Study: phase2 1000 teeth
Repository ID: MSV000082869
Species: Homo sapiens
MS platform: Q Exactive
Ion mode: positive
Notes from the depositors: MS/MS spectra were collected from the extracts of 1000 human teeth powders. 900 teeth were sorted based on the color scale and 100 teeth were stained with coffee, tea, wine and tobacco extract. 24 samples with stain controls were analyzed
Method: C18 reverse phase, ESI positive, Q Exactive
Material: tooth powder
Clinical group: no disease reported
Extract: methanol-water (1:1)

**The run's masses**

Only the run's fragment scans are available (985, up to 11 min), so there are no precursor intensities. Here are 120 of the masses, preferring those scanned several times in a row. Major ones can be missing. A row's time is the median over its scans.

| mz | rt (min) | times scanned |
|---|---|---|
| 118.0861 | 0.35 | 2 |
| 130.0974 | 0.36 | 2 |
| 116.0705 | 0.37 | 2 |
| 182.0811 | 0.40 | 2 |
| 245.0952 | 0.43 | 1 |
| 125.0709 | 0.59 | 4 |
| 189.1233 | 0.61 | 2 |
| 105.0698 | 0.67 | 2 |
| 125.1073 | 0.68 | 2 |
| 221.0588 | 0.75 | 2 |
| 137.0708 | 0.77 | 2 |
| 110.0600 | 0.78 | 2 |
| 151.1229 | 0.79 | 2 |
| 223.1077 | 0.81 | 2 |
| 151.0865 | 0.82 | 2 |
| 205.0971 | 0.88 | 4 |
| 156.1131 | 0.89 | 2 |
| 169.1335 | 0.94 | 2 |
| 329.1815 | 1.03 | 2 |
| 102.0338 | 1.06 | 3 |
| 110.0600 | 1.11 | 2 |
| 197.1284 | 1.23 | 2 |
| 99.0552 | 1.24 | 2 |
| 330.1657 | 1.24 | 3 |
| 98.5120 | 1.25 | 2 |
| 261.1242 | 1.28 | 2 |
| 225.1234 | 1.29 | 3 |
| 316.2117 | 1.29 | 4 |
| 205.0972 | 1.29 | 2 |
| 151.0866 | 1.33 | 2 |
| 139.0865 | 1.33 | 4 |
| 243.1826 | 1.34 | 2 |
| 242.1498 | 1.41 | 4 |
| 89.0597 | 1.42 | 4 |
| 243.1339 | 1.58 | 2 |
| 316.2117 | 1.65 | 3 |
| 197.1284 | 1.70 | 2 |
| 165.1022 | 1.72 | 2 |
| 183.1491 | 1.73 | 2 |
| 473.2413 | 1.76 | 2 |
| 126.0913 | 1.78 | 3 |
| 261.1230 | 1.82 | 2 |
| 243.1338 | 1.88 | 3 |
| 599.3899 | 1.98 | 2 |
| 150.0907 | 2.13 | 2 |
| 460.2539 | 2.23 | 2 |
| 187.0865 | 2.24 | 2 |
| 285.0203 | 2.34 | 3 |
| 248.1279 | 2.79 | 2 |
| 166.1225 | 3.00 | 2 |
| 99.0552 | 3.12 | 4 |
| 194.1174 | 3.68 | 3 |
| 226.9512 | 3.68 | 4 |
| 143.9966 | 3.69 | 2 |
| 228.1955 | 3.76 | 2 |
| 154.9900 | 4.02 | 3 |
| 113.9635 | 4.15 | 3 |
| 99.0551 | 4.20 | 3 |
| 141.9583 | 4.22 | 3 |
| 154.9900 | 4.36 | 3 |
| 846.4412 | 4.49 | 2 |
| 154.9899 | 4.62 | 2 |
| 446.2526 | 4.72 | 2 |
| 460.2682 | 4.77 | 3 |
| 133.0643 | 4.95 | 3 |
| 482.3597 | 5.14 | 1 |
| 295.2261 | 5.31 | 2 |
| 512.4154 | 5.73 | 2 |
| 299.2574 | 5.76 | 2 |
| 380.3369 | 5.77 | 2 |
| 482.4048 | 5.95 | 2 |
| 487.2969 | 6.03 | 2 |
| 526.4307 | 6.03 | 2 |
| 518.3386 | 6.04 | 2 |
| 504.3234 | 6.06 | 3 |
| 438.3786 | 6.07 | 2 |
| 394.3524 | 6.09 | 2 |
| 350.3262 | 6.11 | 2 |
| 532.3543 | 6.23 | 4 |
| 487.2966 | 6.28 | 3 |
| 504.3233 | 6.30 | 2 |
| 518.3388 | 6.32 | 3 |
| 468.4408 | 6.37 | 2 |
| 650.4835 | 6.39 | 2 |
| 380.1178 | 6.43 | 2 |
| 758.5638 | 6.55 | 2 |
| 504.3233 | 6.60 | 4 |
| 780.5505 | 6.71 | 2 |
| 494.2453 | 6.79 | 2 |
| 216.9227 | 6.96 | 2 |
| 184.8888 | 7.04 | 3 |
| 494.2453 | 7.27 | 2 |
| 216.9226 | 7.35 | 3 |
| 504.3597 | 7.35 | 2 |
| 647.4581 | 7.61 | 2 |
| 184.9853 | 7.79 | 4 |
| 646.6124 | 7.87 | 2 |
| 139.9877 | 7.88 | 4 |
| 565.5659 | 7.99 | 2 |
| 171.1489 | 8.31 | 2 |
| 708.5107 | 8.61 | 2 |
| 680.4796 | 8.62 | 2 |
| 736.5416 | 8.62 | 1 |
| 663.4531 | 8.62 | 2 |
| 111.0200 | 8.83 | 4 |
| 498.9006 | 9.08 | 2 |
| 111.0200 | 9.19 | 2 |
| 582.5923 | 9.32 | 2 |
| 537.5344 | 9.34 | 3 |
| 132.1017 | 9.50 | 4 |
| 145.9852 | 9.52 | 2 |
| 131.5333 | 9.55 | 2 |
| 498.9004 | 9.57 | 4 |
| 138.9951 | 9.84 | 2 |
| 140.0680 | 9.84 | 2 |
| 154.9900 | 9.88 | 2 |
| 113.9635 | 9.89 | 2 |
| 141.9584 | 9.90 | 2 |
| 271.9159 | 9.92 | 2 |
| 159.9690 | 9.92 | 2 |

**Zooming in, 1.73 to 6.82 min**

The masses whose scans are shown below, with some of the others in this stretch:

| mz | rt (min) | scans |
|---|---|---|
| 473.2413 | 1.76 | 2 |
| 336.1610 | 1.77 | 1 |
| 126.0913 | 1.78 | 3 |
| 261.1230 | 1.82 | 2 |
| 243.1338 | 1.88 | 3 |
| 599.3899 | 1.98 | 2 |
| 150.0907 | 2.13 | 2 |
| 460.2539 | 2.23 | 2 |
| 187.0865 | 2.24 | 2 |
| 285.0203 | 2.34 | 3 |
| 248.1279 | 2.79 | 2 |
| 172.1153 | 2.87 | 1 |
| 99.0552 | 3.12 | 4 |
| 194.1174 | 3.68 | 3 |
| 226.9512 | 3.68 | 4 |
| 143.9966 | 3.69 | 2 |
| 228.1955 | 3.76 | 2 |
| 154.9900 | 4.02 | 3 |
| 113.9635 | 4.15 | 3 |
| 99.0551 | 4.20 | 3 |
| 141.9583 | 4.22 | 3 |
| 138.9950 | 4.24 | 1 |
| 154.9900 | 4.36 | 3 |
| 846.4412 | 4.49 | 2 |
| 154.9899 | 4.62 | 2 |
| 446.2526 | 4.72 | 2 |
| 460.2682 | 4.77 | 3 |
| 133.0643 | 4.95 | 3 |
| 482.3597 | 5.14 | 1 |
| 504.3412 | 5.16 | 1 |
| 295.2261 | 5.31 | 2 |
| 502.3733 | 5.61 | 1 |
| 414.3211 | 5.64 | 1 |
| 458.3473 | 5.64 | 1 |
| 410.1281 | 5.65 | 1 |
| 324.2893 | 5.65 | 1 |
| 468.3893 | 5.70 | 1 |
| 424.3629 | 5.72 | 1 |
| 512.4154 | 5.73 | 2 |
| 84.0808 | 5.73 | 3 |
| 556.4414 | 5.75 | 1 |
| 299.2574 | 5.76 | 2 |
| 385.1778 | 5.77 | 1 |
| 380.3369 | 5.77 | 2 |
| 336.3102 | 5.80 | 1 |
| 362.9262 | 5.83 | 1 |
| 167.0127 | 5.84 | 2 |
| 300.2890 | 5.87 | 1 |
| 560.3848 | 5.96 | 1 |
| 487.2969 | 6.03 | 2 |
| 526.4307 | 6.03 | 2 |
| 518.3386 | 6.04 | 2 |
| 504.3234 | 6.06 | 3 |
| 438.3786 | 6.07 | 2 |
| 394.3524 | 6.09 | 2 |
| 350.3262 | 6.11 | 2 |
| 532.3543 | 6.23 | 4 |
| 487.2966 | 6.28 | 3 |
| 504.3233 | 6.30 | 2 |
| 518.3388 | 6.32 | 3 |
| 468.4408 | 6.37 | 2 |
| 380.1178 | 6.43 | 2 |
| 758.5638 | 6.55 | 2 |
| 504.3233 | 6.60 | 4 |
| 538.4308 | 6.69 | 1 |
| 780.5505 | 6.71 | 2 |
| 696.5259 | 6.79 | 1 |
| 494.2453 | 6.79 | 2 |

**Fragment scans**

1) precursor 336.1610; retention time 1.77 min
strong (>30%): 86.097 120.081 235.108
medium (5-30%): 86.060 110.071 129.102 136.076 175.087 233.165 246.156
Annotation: Small ions: 120.081 C8H10N+, 86.097 C5H12N+, 86.060 C4H8NO+. Often a marker: 120.081 (phenylalanine immonium), 86.097 (leucine or isoleucine immonium); isomers are possible. No formula scored well. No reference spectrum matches.

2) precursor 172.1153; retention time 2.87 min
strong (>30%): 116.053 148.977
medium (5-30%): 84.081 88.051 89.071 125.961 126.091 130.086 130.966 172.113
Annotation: Ion formula C9H18NS+; adduct and structure open. A better scan would help confirm this.
Structure candidates for C9H17NS [M+H]+, most likely first:
  CC1=NC(CC(C)C)SC1C 0.08
  CCC(C)CCCCN=C=S (in silico) 0.03
  none of these 0.89
Fragment ions:
  m/z 84.081 C5H10N+
  m/z 116.053 C5H10NS+

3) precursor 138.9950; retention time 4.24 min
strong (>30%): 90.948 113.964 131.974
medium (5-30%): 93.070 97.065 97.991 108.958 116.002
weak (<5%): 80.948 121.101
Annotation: Reads as inorganic or metal-containing ion.

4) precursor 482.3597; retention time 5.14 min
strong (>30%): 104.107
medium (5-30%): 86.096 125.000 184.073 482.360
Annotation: Likely the lipid LPC O-16:0 (C24H52NO6P, [M+H]+).
Fragment ions:
  m/z 86.096 C5H12N+
  m/z 104.107 C5H14NO+
  m/z 125.000 C2H6O4P+
  m/z 184.073 C5H15NO4P+
  m/z 482.360 precursor

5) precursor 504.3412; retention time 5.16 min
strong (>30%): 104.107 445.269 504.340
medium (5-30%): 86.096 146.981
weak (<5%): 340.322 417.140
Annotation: Comes out with scan 4, and the two masses fit one molecule, C24H52NO6P, as [M+H]+ there and [M+Na]+ here. Tentatively the lipid LPC O-16:0 (C24H52NO6P, [M+Na]+).
Fragment ions:
  m/z 86.096 C5H12N+
  m/z 104.107 C5H14NO+
  m/z 146.981 C2H5NaO4P+
  m/z 340.322 C21H42NO2+
  m/z 445.269 C21H43NaO6P+
  m/z 504.340 precursor

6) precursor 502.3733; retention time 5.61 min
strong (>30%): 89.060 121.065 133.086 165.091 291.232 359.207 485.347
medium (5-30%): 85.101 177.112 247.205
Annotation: Likely formula C27H48O7 ([M+NH4]+, ion C27H52NO7+). Class: Benzene and substituted derivatives.
Structure candidates for C27H48O7 [M+NH4]+, most likely first:
  CCCCCCC(C)(C)c1ccc(OCCOCCOCCOCCOCCOCCO)cc1 0.21
  CCCCCCCCCc1ccc(OCCOCCOCCOCCOCCOCCO)cc1 0.14
  none of these 0.65
Fragment ions:
  m/z 85.101 C6H13+
  m/z 121.065 C8H9O+
  m/z 165.091 C10H13O2+
  m/z 247.205 C17H27O+
  m/z 359.207 C18H31O7+
  m/z 485.347 C27H49O7+

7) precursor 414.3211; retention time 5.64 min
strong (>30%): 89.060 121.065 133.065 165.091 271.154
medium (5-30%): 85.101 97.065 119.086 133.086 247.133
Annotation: Likely formula C23H40O5 ([M+NH4]+, ion C23H44NO5+).
Fragment ions:
  m/z 85.101 C6H13+
  m/z 97.065 C6H9O+
  m/z 119.086 C9H11+
  m/z 121.065 C8H9O+
  m/z 133.065 C9H9O+
  m/z 165.091 C10H13O2+
  m/z 271.154 C14H23O5+

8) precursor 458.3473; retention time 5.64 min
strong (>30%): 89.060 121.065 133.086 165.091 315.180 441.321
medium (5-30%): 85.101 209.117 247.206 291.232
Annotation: Likely formula C25H44O6 ([M+NH4]+, ion C25H48NO6+). Class: Benzene and substituted derivatives.
Structure candidates for C25H44O6 [M+NH4]+, most likely first:
  CCCCCCC(C)(C)c1ccc(OCCOCCOCCOCCOCCO)cc1 0.28
  CCCCCCCCCc1ccc(OCCOCCOCCOCCOCCO)cc1 0.14
  none of these 0.58
Fragment ions:
  m/z 85.101 C6H13+
  m/z 121.065 C8H9O+
  m/z 165.091 C10H13O2+
  m/z 209.117 C12H17O3+
  m/z 247.206 C17H27O+
  m/z 315.180 C16H27O6+
  m/z 441.321 C25H45O6+

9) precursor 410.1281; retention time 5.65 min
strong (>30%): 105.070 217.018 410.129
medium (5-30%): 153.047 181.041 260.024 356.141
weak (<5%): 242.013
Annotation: Likely formula C21H25Cl2NO3 ([M+H]+, ion C21H26Cl2NO3+).
Fragment ions:
  m/z 105.070 C8H9+
  m/z 153.047 C9H10Cl+
  m/z 181.041 C10H10ClO+
  m/z 217.018 C10H11Cl2O+
  m/z 260.024 C11H12Cl2NO2+
  m/z 356.141 C21H23ClNO2+
  m/z 410.129 precursor

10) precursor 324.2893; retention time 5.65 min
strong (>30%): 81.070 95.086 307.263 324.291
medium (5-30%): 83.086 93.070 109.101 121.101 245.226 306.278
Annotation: Likely formula C20H37NO2 ([M+H]+, ion C20H38NO2+).
Fragment ions:
  m/z 81.070 C6H9+
  m/z 83.086 C6H11+
  m/z 93.070 C7H9+
  m/z 95.086 C7H11+
  m/z 109.101 C8H13+
  m/z 121.101 C9H13+
  m/z 245.226 C18H29+
  m/z 306.278 C20H36NO+
  m/z 307.263 C20H35O2+
  m/z 324.291 precursor

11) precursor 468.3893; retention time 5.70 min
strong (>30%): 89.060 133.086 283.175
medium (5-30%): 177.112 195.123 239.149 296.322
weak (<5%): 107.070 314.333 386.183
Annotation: Likely formula C24H50O7 ([M+NH4]+, ion C24H54NO7+). Class: Organooxygen compounds.
Structure candidates for C24H50O7 [M+NH4]+, most likely first:
  Hexaethylene glycol monododecyl ether, CCCCCCCCCCCCOCCOCCOCCOCCOCCOCCO 0.38
  CCCCCCCCCCC(C)OCCOCCOCCOCCOCCOCCO (in silico) 0.05
  none of these 0.57
Fragment ions:
  m/z 195.123 C8H19O5+
  m/z 239.149 C10H23O6+
  m/z 283.175 C12H27O7+

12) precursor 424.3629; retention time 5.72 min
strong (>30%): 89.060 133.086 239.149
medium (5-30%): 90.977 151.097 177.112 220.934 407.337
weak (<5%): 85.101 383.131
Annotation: Likely Laureth-5, CCCCCCCCCCCCOCCOCCOCCOCCOCCO or a close isomer (C22H46O6, [M+NH4]+). Class: Organooxygen compounds.
Structure candidates for C22H46O6 [M+NH4]+, most likely first:
  Laureth-5, CCCCCCCCCCCCOCCOCCOCCOCCOCCO 0.48
  CCCCCCCCCCC(C)OCCOCCOCCOCCOCCO 0.17
  CCCCCCCCCC(CC)OCCOCCOCCOCCOCCO 0.09
  CCCCCCCC(CCCC)OCCOCCOCCOCCOCCO 0.04
  none of these 0.22
Fragment ions:
  m/z 151.097 C6H15O4+
  m/z 239.149 C10H23O6+
  m/z 407.337 C22H47O6+

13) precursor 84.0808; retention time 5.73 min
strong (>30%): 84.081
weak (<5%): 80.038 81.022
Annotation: Best ion formula, uncertain: C5H10N+. A better scan would help confirm this.

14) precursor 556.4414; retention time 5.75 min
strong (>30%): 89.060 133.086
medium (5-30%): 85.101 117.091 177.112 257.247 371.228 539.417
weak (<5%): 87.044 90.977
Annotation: Tentatively Octaethylene glycol monododecyl ether, CCCCCCCCCCCCOCCOCCOCCOCCOCCOCCOCCOCCO or a related isomer (C28H58O9, [M+NH4]+). Class: Organooxygen compounds.
Fragment ions:
  m/z 85.101 C6H13+
  m/z 87.044 C4H7O2+
  m/z 89.060 C4H9O2+
  m/z 117.091 C6H13O2+
  m/z 133.086 C6H13O3+
  m/z 177.112 C8H17O4+
  m/z 257.247 C16H33O2+
  m/z 371.228 C16H35O9+
  m/z 539.417 C28H59O9+

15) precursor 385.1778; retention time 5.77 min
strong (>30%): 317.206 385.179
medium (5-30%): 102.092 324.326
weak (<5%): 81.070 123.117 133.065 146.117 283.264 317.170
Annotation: Best ion formula, uncertain: C21H30KO4+. Another ion of the same compound would help confirm this.

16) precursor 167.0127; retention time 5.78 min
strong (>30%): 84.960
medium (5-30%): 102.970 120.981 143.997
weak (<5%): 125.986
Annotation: Reads as inorganic or metal-containing ion.

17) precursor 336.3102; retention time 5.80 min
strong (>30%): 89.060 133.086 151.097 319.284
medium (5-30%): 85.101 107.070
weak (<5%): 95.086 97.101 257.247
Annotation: Likely Triethylene Glycol Monododecyl Ether, CCCCCCCCCCCCOCCOCCOCCO or a close isomer (C18H38O4, [M+NH4]+). Class: Organooxygen compounds.
Fragment ions:
  m/z 85.101 C6H13+
  m/z 107.070 C4H11O3+
  m/z 151.097 C6H15O4+
  m/z 319.284 C18H39O4+

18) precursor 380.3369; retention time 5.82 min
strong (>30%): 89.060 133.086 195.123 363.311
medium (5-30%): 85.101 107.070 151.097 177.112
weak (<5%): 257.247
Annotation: Likely 3,6,9,12-Tetraoxatetracosan-1-ol, CCCCCCCCCCCCOCCOCCOCCOCCO or a close isomer (C20H42O5, [M+NH4]+). Class: Organooxygen compounds.
Fragment ions:
  m/z 85.101 C6H13+
  m/z 107.070 C4H11O3+
  m/z 151.097 C6H15O4+
  m/z 195.123 C8H19O5+
  m/z 363.311 C20H43O5+

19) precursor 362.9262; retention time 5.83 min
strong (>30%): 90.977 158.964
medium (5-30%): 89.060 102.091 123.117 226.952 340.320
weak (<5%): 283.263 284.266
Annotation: Reads as salt cluster ion.

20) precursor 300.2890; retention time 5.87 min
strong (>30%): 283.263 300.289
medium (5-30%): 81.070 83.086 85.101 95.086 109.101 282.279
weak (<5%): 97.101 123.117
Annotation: Likely Palmitoylethanolamide, CCCCCCCCCCCCCCCC(=O)NCCO or a close isomer (C18H37NO2, [M+H]+). Class: Organonitrogen compounds.
Fragment ions:
  m/z 81.070 C6H9+
  m/z 83.086 C6H11+
  m/z 85.101 C6H13+
  m/z 95.086 C7H11+
  m/z 97.101 C7H13+
  m/z 109.101 C8H13+
  m/z 123.117 C9H15+
  m/z 282.279 C18H36NO+
  m/z 283.263 C18H35O2+
  m/z 300.289 precursor

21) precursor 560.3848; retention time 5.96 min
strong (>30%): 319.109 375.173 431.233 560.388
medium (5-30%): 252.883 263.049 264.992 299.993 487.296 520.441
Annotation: Tentative formulas, best first: C33H55NO4P+, score 0.21. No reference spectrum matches.

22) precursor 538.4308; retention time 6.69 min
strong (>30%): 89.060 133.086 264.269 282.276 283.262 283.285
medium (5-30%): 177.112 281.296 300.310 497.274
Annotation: Best ion formula, uncertain: C28H60NO8+. This spectrum alone may not be enough to confirm it.
Fragment ions:
  m/z 264.269 C18H34N+
  m/z 283.262 C18H35O2+

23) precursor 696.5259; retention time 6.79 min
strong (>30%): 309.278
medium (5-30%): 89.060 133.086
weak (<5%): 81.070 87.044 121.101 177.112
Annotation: Tentatively CCCCCCCCC=CCCCCCCCC(=O)OCCOCCOCCOCCOCCOCCOCCOCCOCCO or a related isomer (C36H70O11, [M+NH4]+). Class: Fatty Acyls.
Fragment ions:
  m/z 89.060 C4H9O2+
  m/z 133.086 C6H13O3+
  m/z 309.278 C20H37O2+

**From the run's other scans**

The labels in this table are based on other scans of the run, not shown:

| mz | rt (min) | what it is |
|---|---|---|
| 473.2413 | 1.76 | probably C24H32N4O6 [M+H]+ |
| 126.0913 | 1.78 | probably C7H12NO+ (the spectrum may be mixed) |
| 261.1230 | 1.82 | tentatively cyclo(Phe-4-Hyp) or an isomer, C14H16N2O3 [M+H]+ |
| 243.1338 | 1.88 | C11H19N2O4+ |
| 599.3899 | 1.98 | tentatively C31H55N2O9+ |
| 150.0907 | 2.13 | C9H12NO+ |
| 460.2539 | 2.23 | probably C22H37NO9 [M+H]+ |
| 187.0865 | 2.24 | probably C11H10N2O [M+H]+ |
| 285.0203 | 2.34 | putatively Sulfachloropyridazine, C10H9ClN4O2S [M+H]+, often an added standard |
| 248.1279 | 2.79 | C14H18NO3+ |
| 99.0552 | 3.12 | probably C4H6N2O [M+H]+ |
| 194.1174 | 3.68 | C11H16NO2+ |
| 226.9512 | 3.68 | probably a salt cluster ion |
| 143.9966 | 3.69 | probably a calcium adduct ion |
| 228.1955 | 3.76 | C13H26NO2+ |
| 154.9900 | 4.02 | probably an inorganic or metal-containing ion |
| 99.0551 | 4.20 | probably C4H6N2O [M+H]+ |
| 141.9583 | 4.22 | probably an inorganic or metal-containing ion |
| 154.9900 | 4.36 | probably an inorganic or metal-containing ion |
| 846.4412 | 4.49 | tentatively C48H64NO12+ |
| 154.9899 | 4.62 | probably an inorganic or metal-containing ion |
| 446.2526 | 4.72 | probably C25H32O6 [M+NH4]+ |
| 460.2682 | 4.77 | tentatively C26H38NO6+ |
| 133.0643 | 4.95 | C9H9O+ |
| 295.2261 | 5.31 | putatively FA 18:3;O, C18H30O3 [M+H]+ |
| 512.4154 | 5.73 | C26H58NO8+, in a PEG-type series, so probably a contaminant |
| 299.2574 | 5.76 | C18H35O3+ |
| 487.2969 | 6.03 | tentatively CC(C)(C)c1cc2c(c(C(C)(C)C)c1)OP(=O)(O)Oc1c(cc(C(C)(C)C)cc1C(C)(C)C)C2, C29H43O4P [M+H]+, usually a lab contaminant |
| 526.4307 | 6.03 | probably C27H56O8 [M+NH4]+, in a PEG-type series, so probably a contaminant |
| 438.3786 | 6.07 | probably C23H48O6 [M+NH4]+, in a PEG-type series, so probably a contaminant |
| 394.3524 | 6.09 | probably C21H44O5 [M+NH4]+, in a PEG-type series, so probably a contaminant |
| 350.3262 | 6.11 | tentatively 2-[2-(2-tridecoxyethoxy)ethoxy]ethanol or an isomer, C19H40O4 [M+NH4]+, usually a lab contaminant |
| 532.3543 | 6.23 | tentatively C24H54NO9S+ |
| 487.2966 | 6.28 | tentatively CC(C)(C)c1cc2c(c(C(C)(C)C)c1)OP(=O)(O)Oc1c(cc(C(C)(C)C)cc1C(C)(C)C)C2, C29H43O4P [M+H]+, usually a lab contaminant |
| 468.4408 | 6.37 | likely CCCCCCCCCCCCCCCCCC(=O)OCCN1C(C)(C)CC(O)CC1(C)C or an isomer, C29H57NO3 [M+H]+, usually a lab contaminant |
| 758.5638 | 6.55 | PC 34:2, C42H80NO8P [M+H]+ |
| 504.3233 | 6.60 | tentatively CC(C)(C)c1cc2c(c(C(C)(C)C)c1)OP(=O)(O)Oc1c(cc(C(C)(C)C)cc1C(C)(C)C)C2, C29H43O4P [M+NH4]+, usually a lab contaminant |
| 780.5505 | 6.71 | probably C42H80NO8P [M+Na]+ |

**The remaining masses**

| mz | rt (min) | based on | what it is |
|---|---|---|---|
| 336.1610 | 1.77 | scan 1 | no label |
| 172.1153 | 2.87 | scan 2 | probably C9H18NS+ |
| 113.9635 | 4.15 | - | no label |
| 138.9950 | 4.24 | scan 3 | probably an inorganic or metal-containing ion |
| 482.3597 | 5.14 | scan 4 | likely LPC O-16:0, C24H52NO6P [M+H]+ |
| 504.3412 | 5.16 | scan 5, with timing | probably [M+Na]+ of the molecule that gives 482.3597 (likely LPC O-16:0) |
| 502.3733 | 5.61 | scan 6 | probably C27H48O7 [M+NH4]+, in a PEG-type series, so probably a contaminant |
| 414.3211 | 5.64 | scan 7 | probably C23H40O5 [M+NH4]+, in a PEG-type series, so probably a contaminant |
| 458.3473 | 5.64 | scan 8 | probably C25H44O6 [M+NH4]+, in a PEG-type series, so probably a contaminant |
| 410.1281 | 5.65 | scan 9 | probably C21H25Cl2NO3 [M+H]+ |
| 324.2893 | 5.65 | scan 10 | probably C20H37NO2 [M+H]+ |
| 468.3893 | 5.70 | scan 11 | probably C24H50O7 [M+NH4]+, in a PEG-type series, so probably a contaminant |
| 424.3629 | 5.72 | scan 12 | likely Laureth-5 or an isomer, C22H46O6 [M+NH4]+, usually a lab contaminant |
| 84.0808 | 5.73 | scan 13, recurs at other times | tentatively C5H10N+ (perhaps background, or a peak's tail) |
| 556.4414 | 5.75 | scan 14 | tentatively Octaethylene glycol monododecyl ether or an isomer, C28H58O9 [M+NH4]+, usually a lab contaminant |
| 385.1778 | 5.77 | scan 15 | tentatively C21H30KO4+ |
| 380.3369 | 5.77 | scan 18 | likely 3,6,9,12-Tetraoxatetracosan-1-ol or an isomer, C20H42O5 [M+NH4]+, usually a lab contaminant |
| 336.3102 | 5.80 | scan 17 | likely Triethylene Glycol Monododecyl Ether or an isomer, C18H38O4 [M+NH4]+, usually a lab contaminant |
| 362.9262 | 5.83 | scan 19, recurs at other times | probably a salt cluster ion (perhaps background, or a peak's tail) |
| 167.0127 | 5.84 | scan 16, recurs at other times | probably an inorganic or metal-containing ion (perhaps background, or a peak's tail) |
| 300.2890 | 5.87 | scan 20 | likely Palmitoylethanolamide or an isomer, C18H37NO2 [M+H]+ |
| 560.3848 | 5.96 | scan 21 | no label |
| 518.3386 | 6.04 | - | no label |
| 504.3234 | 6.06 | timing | probably [M+NH4]+ of the molecule that gives 487.2969 (C29H43O4P), usually a lab contaminant |
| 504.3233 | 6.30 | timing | probably [M+NH4]+ of the molecule that gives 487.2966 (C29H43O4P), usually a lab contaminant |
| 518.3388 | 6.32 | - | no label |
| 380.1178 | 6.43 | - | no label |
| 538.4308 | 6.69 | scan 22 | tentatively C28H60NO8+ |
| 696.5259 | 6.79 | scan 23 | tentatively CCCCCCCCC=CCCCCCCCC(=O)OCCOCCOCCOCCOCCOCCOCCOCCOCCO or an isomer, C36H70O11 [M+NH4]+, usually a lab contaminant |
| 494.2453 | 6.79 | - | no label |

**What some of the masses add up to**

- At 5.14 min, 2 masses probably come from one molecule, likely LPC O-16:0 (C24H52NO6P): 482.3597 [M+H]+ and 504.3412 [M+Na]+.
- At 6.03 min, 2 masses probably come from one molecule, tentatively CC(C)(C)c1cc2c(c(C(C)(C)C)c1)OP(=O)(O)Oc1c(cc(C(C)(C)C)cc1C(C)(C)C)C2 (C29H43O4P), usually a lab contaminant: 487.2969 [M+H]+ and 504.3234 [M+NH4]+.
- At 6.28 min, 2 masses probably come from one molecule, tentatively CC(C)(C)c1cc2c(c(C(C)(C)C)c1)OP(=O)(O)Oc1c(cc(C(C)(C)C)cc1C(C)(C)C)C2 (C29H43O4P), usually a lab contaminant: 487.2966 [M+H]+ and 504.3233 [M+NH4]+.